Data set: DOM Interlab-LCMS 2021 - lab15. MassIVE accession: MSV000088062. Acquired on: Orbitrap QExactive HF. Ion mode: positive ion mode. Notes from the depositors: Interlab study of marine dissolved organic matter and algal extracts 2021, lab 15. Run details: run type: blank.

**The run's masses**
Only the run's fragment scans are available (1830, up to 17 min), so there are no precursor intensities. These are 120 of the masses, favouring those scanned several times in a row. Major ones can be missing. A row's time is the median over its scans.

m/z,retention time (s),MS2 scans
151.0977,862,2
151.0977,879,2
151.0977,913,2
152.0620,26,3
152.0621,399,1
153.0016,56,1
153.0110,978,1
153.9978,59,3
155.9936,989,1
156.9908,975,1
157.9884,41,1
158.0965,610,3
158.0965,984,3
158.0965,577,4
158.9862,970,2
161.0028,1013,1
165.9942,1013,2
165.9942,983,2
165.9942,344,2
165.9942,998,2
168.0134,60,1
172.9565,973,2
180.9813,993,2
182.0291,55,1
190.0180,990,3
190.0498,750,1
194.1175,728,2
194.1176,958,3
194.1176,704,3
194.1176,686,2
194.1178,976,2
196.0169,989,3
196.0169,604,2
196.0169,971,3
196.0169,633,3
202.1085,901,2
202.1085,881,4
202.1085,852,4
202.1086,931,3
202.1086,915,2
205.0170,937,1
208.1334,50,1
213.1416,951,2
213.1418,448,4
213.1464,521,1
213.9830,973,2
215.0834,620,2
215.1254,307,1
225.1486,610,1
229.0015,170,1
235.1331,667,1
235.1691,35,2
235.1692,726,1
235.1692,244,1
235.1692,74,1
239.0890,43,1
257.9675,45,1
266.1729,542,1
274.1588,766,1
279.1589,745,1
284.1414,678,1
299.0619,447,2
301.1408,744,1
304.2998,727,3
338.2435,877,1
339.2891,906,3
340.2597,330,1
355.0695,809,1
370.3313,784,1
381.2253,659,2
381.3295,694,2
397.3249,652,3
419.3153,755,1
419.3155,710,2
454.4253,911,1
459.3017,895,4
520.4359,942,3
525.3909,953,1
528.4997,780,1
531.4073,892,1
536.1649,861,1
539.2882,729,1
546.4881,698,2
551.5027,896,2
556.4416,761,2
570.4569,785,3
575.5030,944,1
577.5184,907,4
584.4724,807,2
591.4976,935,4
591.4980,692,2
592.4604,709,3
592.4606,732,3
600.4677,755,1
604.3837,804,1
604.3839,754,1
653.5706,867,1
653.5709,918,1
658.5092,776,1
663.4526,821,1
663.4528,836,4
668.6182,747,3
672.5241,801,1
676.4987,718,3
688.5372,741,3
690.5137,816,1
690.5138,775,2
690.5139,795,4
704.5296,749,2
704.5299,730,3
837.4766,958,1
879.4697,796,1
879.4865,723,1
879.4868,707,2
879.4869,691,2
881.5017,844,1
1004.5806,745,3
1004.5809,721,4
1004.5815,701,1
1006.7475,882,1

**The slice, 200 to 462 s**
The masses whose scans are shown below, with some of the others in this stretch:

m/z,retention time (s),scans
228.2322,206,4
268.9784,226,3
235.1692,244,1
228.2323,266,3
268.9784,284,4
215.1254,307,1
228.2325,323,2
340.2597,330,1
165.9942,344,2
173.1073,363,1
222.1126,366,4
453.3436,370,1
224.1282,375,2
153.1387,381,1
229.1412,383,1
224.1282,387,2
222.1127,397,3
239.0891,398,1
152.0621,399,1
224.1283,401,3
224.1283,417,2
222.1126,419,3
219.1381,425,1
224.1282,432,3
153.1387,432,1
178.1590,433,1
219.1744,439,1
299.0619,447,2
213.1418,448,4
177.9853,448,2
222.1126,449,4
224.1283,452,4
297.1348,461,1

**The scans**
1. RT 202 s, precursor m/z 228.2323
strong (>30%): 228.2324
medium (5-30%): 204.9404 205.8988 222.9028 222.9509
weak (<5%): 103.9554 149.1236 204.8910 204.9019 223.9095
Likely inorganic or metal-containing ion. Estimated probability 0.80.

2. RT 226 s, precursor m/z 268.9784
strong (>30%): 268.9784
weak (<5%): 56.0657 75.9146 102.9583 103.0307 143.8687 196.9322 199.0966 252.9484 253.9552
Likely inorganic or metal-containing ion. Estimated probability 0.65.

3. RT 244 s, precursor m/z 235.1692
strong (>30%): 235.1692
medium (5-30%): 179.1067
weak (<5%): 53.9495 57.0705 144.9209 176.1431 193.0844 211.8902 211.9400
Tentatively 3,5-Ditert-butyl-4-hydroxybenzaldehyde, CC(C)(C)c1cc(C=O)cc(C(C)(C)C)c1O (C15H22O2, [M+H]+). Estimated probability 0.52.
Peaks: 235.1692 precursor; 179.1067 C11H15O2+; 57.0705 C4H9+
Ranked candidates for C15H22O2 [M+H]+: 3,5-Ditert-butyl-4-hydroxybenzaldehyde, CC(C)(C)c1cc(C=O)cc(C(C)(C)C)c1O (52%); not listed (48%)

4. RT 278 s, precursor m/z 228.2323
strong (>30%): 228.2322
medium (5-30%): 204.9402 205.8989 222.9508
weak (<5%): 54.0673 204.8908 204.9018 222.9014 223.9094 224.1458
Likely inorganic or metal-containing ion. Estimated probability 0.80.

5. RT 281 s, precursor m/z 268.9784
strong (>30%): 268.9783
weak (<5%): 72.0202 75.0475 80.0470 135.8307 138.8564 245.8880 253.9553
Likely inorganic or metal-containing ion. Estimated probability 0.65.

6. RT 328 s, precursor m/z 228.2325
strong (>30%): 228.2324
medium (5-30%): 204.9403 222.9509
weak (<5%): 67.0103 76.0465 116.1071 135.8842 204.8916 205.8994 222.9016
Likely inorganic or metal-containing ion. Estimated probability 0.80.

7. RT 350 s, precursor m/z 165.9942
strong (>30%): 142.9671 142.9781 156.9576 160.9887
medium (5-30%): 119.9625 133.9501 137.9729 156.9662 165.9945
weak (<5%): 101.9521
Likely inorganic or metal-containing ion. Estimated probability 0.80.

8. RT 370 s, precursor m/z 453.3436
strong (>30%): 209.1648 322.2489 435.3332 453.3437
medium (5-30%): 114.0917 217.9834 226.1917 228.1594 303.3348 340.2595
Ion formula C24H45N4O4+; adduct and structure open. Estimated probability 0.99.
Peaks: 453.3437 precursor; 435.3332 C24H43N4O3+; 340.2595 C18H34N3O3+; 322.2489 C18H32N3O2+; 228.1594 C12H22NO3+; 226.1917 C12H24N3O+; 209.1648 C12H21N2O+; 114.0917 C6H12NO+

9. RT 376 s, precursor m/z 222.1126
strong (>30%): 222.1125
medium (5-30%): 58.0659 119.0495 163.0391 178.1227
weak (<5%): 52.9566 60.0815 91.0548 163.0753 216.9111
Ion formula C12H16NO3+; adduct and structure open. Estimated probability 1.00.
Peaks: 222.1125 precursor; 178.1227 C11H16NO+; 163.0753 C10H11O2+; 163.0391 C9H7O3+; 119.0495 C8H7O+; 91.0548 C7H7+; 60.0815 C3H10N+; 58.0659 C3H8N+
Ranked candidates for C12H16NO3 [M]+: C[N+](C)(C)CC(=O)c1ccc(C(=O)O)cc1 (in silico) (9%); C[N+](C)(C)C(C(=O)O)C(=O)c1ccccc1 (in silico) (7%); not listed (84%)

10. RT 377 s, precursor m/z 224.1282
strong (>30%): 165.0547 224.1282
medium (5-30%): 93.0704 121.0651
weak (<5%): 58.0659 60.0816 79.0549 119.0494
Ion formula C12H18NO3+; adduct and structure open. Estimated probability 1.00.
Peaks: 224.1282 precursor; 165.0547 C9H9O3+; 121.0651 C8H9O+; 93.0704 C7H9+; 79.0549 C6H7+; 60.0816 C3H10N+; 58.0659 C3H8N+

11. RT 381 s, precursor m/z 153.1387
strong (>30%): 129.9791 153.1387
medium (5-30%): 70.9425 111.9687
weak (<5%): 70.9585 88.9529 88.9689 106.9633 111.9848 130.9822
Likely inorganic or metal-containing ion. Estimated probability 0.80.

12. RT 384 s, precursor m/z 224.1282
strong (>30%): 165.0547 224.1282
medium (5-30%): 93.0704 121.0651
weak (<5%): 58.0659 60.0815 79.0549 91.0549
Ion formula C12H18NO3+; adduct and structure open. Estimated probability 1.00.
Peaks: 224.1282 precursor; 165.0547 C9H9O3+; 121.0651 C8H9O+; 93.0704 C7H9+; 79.0549 C6H7+; 60.0815 C3H10N+; 58.0659 C3H8N+

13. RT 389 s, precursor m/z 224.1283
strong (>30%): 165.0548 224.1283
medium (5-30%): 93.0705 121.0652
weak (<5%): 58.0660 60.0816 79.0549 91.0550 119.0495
Ion formula C12H18NO3+; adduct and structure open. Estimated probability 1.00.
Peaks: 224.1283 precursor; 165.0548 C9H9O3+; 121.0652 C8H9O+; 93.0705 C7H9+; 79.0549 C6H7+; 60.0816 C3H10N+; 58.0660 C3H8N+
Ranked candidates for C12H18NO3 [M]+: tyrosine betaine, C[N+](C)(C)C(Cc1ccc(O)cc1)C(=O)O (10%); C[N+](C)(C)CC(OC(=O)O)c1ccccc1 (in silico) (5%); not listed (85%)

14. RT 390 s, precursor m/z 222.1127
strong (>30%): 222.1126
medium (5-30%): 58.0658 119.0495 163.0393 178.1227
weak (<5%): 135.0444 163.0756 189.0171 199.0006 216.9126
Ion formula C12H16NO3+; adduct and structure open. Estimated probability 1.00.
Peaks: 222.1126 precursor; 178.1227 C11H16NO+; 163.0756 C10H11O2+; 163.0393 C9H7O3+; 135.0444 C8H7O2+; 119.0495 C8H7O+; 58.0658 C3H8N+
Ranked candidates for C12H16NO3 [M]+: C[N+](C)(C)CC(=O)c1ccc(C(=O)O)cc1 (in silico) (9%); C[N+](C)(C)C(C(=O)O)C(=O)c1ccccc1 (in silico) (7%); not listed (84%)

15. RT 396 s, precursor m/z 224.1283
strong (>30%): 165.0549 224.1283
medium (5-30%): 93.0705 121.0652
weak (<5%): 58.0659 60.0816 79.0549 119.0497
Ion formula C12H18NO3+; adduct and structure open. Estimated probability 1.00.
Peaks: 224.1283 precursor; 165.0549 C9H9O3+; 121.0652 C8H9O+; 93.0705 C7H9+; 79.0549 C6H7+; 60.0816 C3H10N+; 58.0659 C3H8N+

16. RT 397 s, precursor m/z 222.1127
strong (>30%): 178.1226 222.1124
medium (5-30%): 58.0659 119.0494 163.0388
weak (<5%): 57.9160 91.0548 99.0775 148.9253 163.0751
Ion formula C12H16NO3+; adduct and structure open. Estimated probability 1.00.
Peaks: 222.1124 precursor; 178.1226 C11H16NO+; 163.0751 C10H11O2+; 163.0388 C9H7O3+; 119.0494 C8H7O+; 91.0548 C7H7+; 58.0659 C3H8N+
Ranked candidates for C12H16NO3 [M]+: C[N+](C)(C)CC(=O)c1ccc(C(=O)O)cc1 (in silico) (9%); C[N+](C)(C)C(C(=O)O)C(=O)c1ccccc1 (in silico) (7%); not listed (84%)

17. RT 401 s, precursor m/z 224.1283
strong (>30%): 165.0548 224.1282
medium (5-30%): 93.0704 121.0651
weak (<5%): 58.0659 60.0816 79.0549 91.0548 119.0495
Ion formula C12H18NO3+; adduct and structure open. Estimated probability 1.00.
Peaks: 224.1282 precursor; 165.0548 C9H9O3+; 121.0651 C8H9O+; 93.0704 C7H9+; 79.0549 C6H7+; 60.0816 C3H10N+; 58.0659 C3H8N+

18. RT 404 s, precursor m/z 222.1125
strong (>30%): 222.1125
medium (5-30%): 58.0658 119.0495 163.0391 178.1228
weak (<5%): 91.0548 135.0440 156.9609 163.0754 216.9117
Ion formula C12H16NO3+; adduct and structure open. Estimated probability 1.00.
Peaks: 222.1125 precursor; 178.1228 C11H16NO+; 163.0754 C10H11O2+; 163.0391 C9H7O3+; 135.0440 C8H7O2+; 119.0495 C8H7O+; 91.0548 C7H7+; 58.0658 C3H8N+
Ranked candidates for C12H16NO3 [M]+: C[N+](C)(C)CC(=O)c1ccc(C(=O)O)cc1 (in silico) (9%); C[N+](C)(C)C(C(=O)O)C(=O)c1ccccc1 (in silico) (7%); not listed (84%)

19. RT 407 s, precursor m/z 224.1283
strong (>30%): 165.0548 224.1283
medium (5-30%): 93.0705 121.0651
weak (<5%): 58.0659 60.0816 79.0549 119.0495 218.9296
Ion formula C12H18NO3+; adduct and structure open. Estimated probability 1.00.
Peaks: 224.1283 precursor; 165.0548 C9H9O3+; 121.0651 C8H9O+; 93.0705 C7H9+; 79.0549 C6H7+; 60.0816 C3H10N+; 58.0659 C3H8N+

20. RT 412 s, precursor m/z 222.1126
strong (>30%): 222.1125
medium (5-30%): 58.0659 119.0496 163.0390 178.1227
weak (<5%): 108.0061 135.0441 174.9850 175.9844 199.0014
Ion formula C12H16NO3+; adduct and structure open. Estimated probability 1.00.
Peaks: 222.1125 precursor; 178.1227 C11H16NO+; 163.0390 C9H7O3+; 135.0441 C8H7O2+; 119.0496 C8H7O+; 58.0659 C3H8N+
Ranked candidates for C12H16NO3 [M]+: C[N+](C)(C)CC(=O)c1ccc(C(=O)O)cc1 (in silico) (9%); C[N+](C)(C)C(C(=O)O)C(=O)c1ccccc1 (in silico) (7%); not listed (84%)

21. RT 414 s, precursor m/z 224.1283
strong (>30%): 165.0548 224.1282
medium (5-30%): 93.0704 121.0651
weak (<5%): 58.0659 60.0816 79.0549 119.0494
Ion formula C12H18NO3+; adduct and structure open. Estimated probability 1.00.
Peaks: 224.1282 precursor; 165.0548 C9H9O3+; 121.0651 C8H9O+; 93.0704 C7H9+; 79.0549 C6H7+; 60.0816 C3H10N+; 58.0659 C3H8N+

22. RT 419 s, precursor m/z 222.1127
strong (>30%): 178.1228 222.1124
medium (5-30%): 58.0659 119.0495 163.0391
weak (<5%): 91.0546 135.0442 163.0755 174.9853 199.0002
Ion formula C12H16NO3+; adduct and structure open. Estimated probability 1.00.
Peaks: 222.1124 precursor; 178.1228 C11H16NO+; 163.0755 C10H11O2+; 163.0391 C9H7O3+; 135.0442 C8H7O2+; 119.0495 C8H7O+; 91.0546 C7H7+; 58.0659 C3H8N+
Ranked candidates for C12H16NO3 [M]+: C[N+](C)(C)CC(=O)c1ccc(C(=O)O)cc1 (in silico) (9%); C[N+](C)(C)C(C(=O)O)C(=O)c1ccccc1 (in silico) (7%); not listed (84%)

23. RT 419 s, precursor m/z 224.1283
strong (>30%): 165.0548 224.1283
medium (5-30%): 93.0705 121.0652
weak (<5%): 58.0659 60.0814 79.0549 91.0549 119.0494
Ion formula C12H18NO3+; adduct and structure open. Estimated probability 1.00.
Peaks: 224.1283 precursor; 165.0548 C9H9O3+; 121.0652 C8H9O+; 93.0705 C7H9+; 79.0549 C6H7+; 60.0814 C3H10N+; 58.0659 C3H8N+

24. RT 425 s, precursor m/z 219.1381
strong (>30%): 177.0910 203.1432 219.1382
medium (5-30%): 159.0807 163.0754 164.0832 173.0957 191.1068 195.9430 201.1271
Ion formula C14H19O2+; adduct and structure open. Estimated probability 0.99.
Peaks: 219.1382 precursor; 201.1271 C14H17O+; 191.1068 C12H15O2+; 177.0910 C11H13O2+; 173.0957 C12H13O+; 164.0832 C10H12O2+•; 163.0754 C10H11O2+; 159.0807 C11H11O+

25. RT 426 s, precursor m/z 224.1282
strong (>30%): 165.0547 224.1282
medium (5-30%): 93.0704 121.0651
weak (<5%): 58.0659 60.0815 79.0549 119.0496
Ion formula C12H18NO3+; adduct and structure open. Estimated probability 1.00.
Peaks: 224.1282 precursor; 165.0547 C9H9O3+; 121.0651 C8H9O+; 93.0704 C7H9+; 79.0549 C6H7+; 60.0815 C3H10N+; 58.0659 C3H8N+

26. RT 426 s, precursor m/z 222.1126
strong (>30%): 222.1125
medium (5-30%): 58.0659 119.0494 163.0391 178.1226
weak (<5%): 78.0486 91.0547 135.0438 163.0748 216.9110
Ion formula C12H16NO3+; adduct and structure open. Estimated probability 1.00.
Peaks: 222.1125 precursor; 178.1226 C11H16NO+; 163.0391 C9H7O3+; 135.0438 C8H7O2+; 119.0494 C8H7O+; 91.0547 C7H7+; 58.0659 C3H8N+
Ranked candidates for C12H16NO3 [M]+: C[N+](C)(C)CC(=O)c1ccc(C(=O)O)cc1 (in silico) (9%); C[N+](C)(C)C(C(=O)O)C(=O)c1ccccc1 (in silico) (7%); not listed (84%)

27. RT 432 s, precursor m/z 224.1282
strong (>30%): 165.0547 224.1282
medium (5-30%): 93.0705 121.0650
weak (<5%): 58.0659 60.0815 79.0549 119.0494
Ion formula C12H18NO3+; adduct and structure open. Estimated probability 1.00.
Peaks: 224.1282 precursor; 165.0547 C9H9O3+; 121.0650 C8H9O+; 93.0705 C7H9+; 79.0549 C6H7+; 60.0815 C3H10N+; 58.0659 C3H8N+

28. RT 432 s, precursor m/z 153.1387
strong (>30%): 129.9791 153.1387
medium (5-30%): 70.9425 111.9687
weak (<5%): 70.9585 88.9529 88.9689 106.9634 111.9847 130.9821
Likely inorganic or metal-containing ion. Estimated probability 0.80.

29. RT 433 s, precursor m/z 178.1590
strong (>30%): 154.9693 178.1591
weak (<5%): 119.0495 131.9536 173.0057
Ion formula probably C12H20N+. This spectrum alone may not be enough to confirm it.

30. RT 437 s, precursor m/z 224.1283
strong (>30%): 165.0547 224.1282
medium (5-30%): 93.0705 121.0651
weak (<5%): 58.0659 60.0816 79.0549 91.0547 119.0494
Ion formula C12H18NO3+; adduct and structure open. Estimated probability 1.00.
Peaks: 224.1282 precursor; 165.0547 C9H9O3+; 121.0651 C8H9O+; 93.0705 C7H9+; 79.0549 C6H7+; 60.0816 C3H10N+; 58.0659 C3H8N+

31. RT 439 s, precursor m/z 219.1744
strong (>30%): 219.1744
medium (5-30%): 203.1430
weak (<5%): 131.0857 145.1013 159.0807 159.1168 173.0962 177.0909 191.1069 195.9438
Ion formula C15H23O+; adduct and structure open. Estimated probability 0.98.
Peaks: 219.1744 precursor; 203.1430 C14H19O+; 159.1168 C12H15+; 145.1013 C11H13+; 131.0857 C10H11+

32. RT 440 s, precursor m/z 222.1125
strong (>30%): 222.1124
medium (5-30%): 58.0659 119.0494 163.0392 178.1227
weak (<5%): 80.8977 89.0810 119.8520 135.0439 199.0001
Ion formula C12H16NO3+; adduct and structure open. Estimated probability 1.00.
Peaks: 222.1124 precursor; 178.1227 C11H16NO+; 163.0392 C9H7O3+; 135.0439 C8H7O2+; 119.0494 C8H7O+; 58.0659 C3H8N+
Ranked candidates for C12H16NO3 [M]+: C[N+](C)(C)CC(=O)c1ccc(C(=O)O)cc1 (in silico) (9%); C[N+](C)(C)C(C(=O)O)C(=O)c1ccccc1 (in silico) (7%); not listed (84%)

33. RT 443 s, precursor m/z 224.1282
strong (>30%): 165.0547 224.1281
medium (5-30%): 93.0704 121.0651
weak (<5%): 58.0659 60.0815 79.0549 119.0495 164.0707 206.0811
Ion formula C12H18NO3+; adduct and structure open. Estimated probability 1.00.
Peaks: 224.1281 precursor; 165.0547 C9H9O3+; 121.0651 C8H9O+; 93.0704 C7H9+; 79.0549 C6H7+; 60.0815 C3H10N+; 58.0659 C3H8N+

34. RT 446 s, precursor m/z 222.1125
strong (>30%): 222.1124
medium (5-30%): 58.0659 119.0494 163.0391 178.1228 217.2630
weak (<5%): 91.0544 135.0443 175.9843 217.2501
Ion formula C12H16NO3+; adduct and structure open. Estimated probability 1.00.
Peaks: 222.1124 precursor; 178.1228 C11H16NO+; 163.0391 C9H7O3+; 135.0443 C8H7O2+; 119.0494 C8H7O+; 91.0544 C7H7+; 58.0659 C3H8N+
Ranked candidates for C12H16NO3 [M]+: C[N+](C)(C)CC(=O)c1ccc(C(=O)O)cc1 (in silico) (9%); C[N+](C)(C)C(C(=O)O)C(=O)c1ccccc1 (in silico) (7%); not listed (84%)

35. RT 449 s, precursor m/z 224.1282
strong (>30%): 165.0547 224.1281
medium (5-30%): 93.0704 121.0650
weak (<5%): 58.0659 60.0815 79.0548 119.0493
Ion formula C12H18NO3+; adduct and structure open. Estimated probability 1.00.
Peaks: 224.1281 precursor; 165.0547 C9H9O3+; 121.0650 C8H9O+; 93.0704 C7H9+; 79.0548 C6H7+; 60.0815 C3H10N+; 58.0659 C3H8N+
Ranked candidates for C12H18NO3 [M]+: tyrosine betaine, C[N+](C)(C)C(Cc1ccc(O)cc1)C(=O)O (10%); C[N+](C)(C)CC(OC(=O)O)c1ccccc1 (in silico) (5%); not listed (85%)

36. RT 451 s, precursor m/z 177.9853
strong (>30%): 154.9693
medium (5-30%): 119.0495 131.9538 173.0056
Likely inorganic or metal-containing ion. Estimated probability 0.80.

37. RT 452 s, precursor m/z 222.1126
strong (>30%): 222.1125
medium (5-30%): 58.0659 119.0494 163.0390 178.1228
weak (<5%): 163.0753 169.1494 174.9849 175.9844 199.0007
Ion formula C12H16NO3+; adduct and structure open. Estimated probability 1.00.
Peaks: 222.1125 precursor; 178.1228 C11H16NO+; 163.0753 C10H11O2+; 163.0390 C9H7O3+; 119.0494 C8H7O+; 58.0659 C3H8N+
Ranked candidates for C12H16NO3 [M]+: C[N+](C)(C)CC(=O)c1ccc(C(=O)O)cc1 (in silico) (9%); C[N+](C)(C)C(C(=O)O)C(=O)c1ccccc1 (in silico) (7%); not listed (84%)

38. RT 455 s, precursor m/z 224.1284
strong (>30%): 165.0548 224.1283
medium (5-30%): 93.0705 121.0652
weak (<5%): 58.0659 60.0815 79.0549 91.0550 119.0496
Ion formula C12H18NO3+; adduct and structure open. Estimated probability 1.00.
Peaks: 224.1283 precursor; 165.0548 C9H9O3+; 121.0652 C8H9O+; 93.0705 C7H9+; 79.0549 C6H7+; 60.0815 C3H10N+; 58.0659 C3H8N+

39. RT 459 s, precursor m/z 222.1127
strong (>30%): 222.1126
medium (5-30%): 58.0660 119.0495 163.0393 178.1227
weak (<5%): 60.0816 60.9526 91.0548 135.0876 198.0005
Ion formula C12H16NO3+; adduct and structure open. Estimated probability 1.00.
Peaks: 222.1126 precursor; 178.1227 C11H16NO+; 163.0393 C9H7O3+; 119.0495 C8H7O+; 91.0548 C7H7+; 60.0816 C3H10N+; 58.0660 C3H8N+
Ranked candidates for C12H16NO3 [M]+: C[N+](C)(C)CC(=O)c1ccc(C(=O)O)cc1 (in silico) (9%); C[N+](C)(C)C(C(=O)O)C(=O)c1ccccc1 (in silico) (7%); not listed (84%)

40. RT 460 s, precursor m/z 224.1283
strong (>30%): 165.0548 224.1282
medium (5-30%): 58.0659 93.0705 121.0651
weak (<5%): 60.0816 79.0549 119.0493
Ion formula C12H18NO3+; adduct and structure open. Estimated probability 1.00.
Peaks: 224.1282 precursor; 165.0548 C9H9O3+; 121.0651 C8H9O+; 93.0705 C7H9+; 79.0549 C6H7+; 60.0816 C3H10N+; 58.0659 C3H8N+

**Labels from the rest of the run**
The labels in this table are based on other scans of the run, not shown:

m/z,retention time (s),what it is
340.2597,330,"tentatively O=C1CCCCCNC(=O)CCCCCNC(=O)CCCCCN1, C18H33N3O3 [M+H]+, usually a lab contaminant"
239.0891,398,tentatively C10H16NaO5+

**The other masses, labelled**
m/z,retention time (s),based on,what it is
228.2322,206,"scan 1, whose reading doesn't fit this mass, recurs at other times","unlabelled (perhaps background, or a peak's tail)"
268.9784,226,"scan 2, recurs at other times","probably an inorganic or metal-containing ion (perhaps background, or a peak's tail)"
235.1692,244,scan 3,"tentatively 3,5-Ditert-butyl-4-hydroxybenzaldehyde, C15H22O2 [M+H]+, usually a lab contaminant"
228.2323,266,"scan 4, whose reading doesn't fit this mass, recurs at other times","unlabelled (perhaps background, or a peak's tail)"
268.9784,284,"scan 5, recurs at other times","probably an inorganic or metal-containing ion (perhaps background, or a peak's tail)"
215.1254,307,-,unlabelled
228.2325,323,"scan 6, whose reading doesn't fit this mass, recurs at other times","unlabelled (perhaps background, or a peak's tail)"
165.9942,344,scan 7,probably an inorganic or metal-containing ion
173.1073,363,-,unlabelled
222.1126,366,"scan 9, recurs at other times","C12H16NO3+ (perhaps background, or a peak's tail)"
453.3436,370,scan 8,C24H45N4O4+
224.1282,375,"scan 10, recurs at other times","C12H18NO3+ (perhaps background, or a peak's tail)"
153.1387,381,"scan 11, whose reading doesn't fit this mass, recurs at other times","unlabelled (perhaps background, or a peak's tail)"
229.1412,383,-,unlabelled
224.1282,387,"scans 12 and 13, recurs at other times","C12H18NO3+ (perhaps background, or a peak's tail)"
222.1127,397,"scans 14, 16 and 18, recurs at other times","C12H16NO3+ (perhaps background, or a peak's tail)"
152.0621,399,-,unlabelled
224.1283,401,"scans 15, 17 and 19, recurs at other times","C12H18NO3+ (perhaps background, or a peak's tail)"
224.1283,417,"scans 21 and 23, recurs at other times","C12H18NO3+ (perhaps background, or a peak's tail)"
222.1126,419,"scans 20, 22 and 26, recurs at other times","C12H16NO3+ (perhaps background, or a peak's tail)"
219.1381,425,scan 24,C14H19O2+
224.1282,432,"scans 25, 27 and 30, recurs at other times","C12H18NO3+ (perhaps background, or a peak's tail)"
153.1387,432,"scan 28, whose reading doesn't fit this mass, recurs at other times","unlabelled (perhaps background, or a peak's tail)"
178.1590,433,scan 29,tentatively C12H20N+
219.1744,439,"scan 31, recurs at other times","C15H23O+ (perhaps background, or a peak's tail)"
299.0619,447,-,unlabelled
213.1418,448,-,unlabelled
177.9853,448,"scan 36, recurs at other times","probably an inorganic or metal-containing ion (perhaps background, or a peak's tail)"
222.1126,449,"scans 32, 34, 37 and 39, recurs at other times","C12H16NO3+ (perhaps background, or a peak's tail)"
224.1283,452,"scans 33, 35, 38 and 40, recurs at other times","C12H18NO3+ (perhaps background, or a peak's tail)"
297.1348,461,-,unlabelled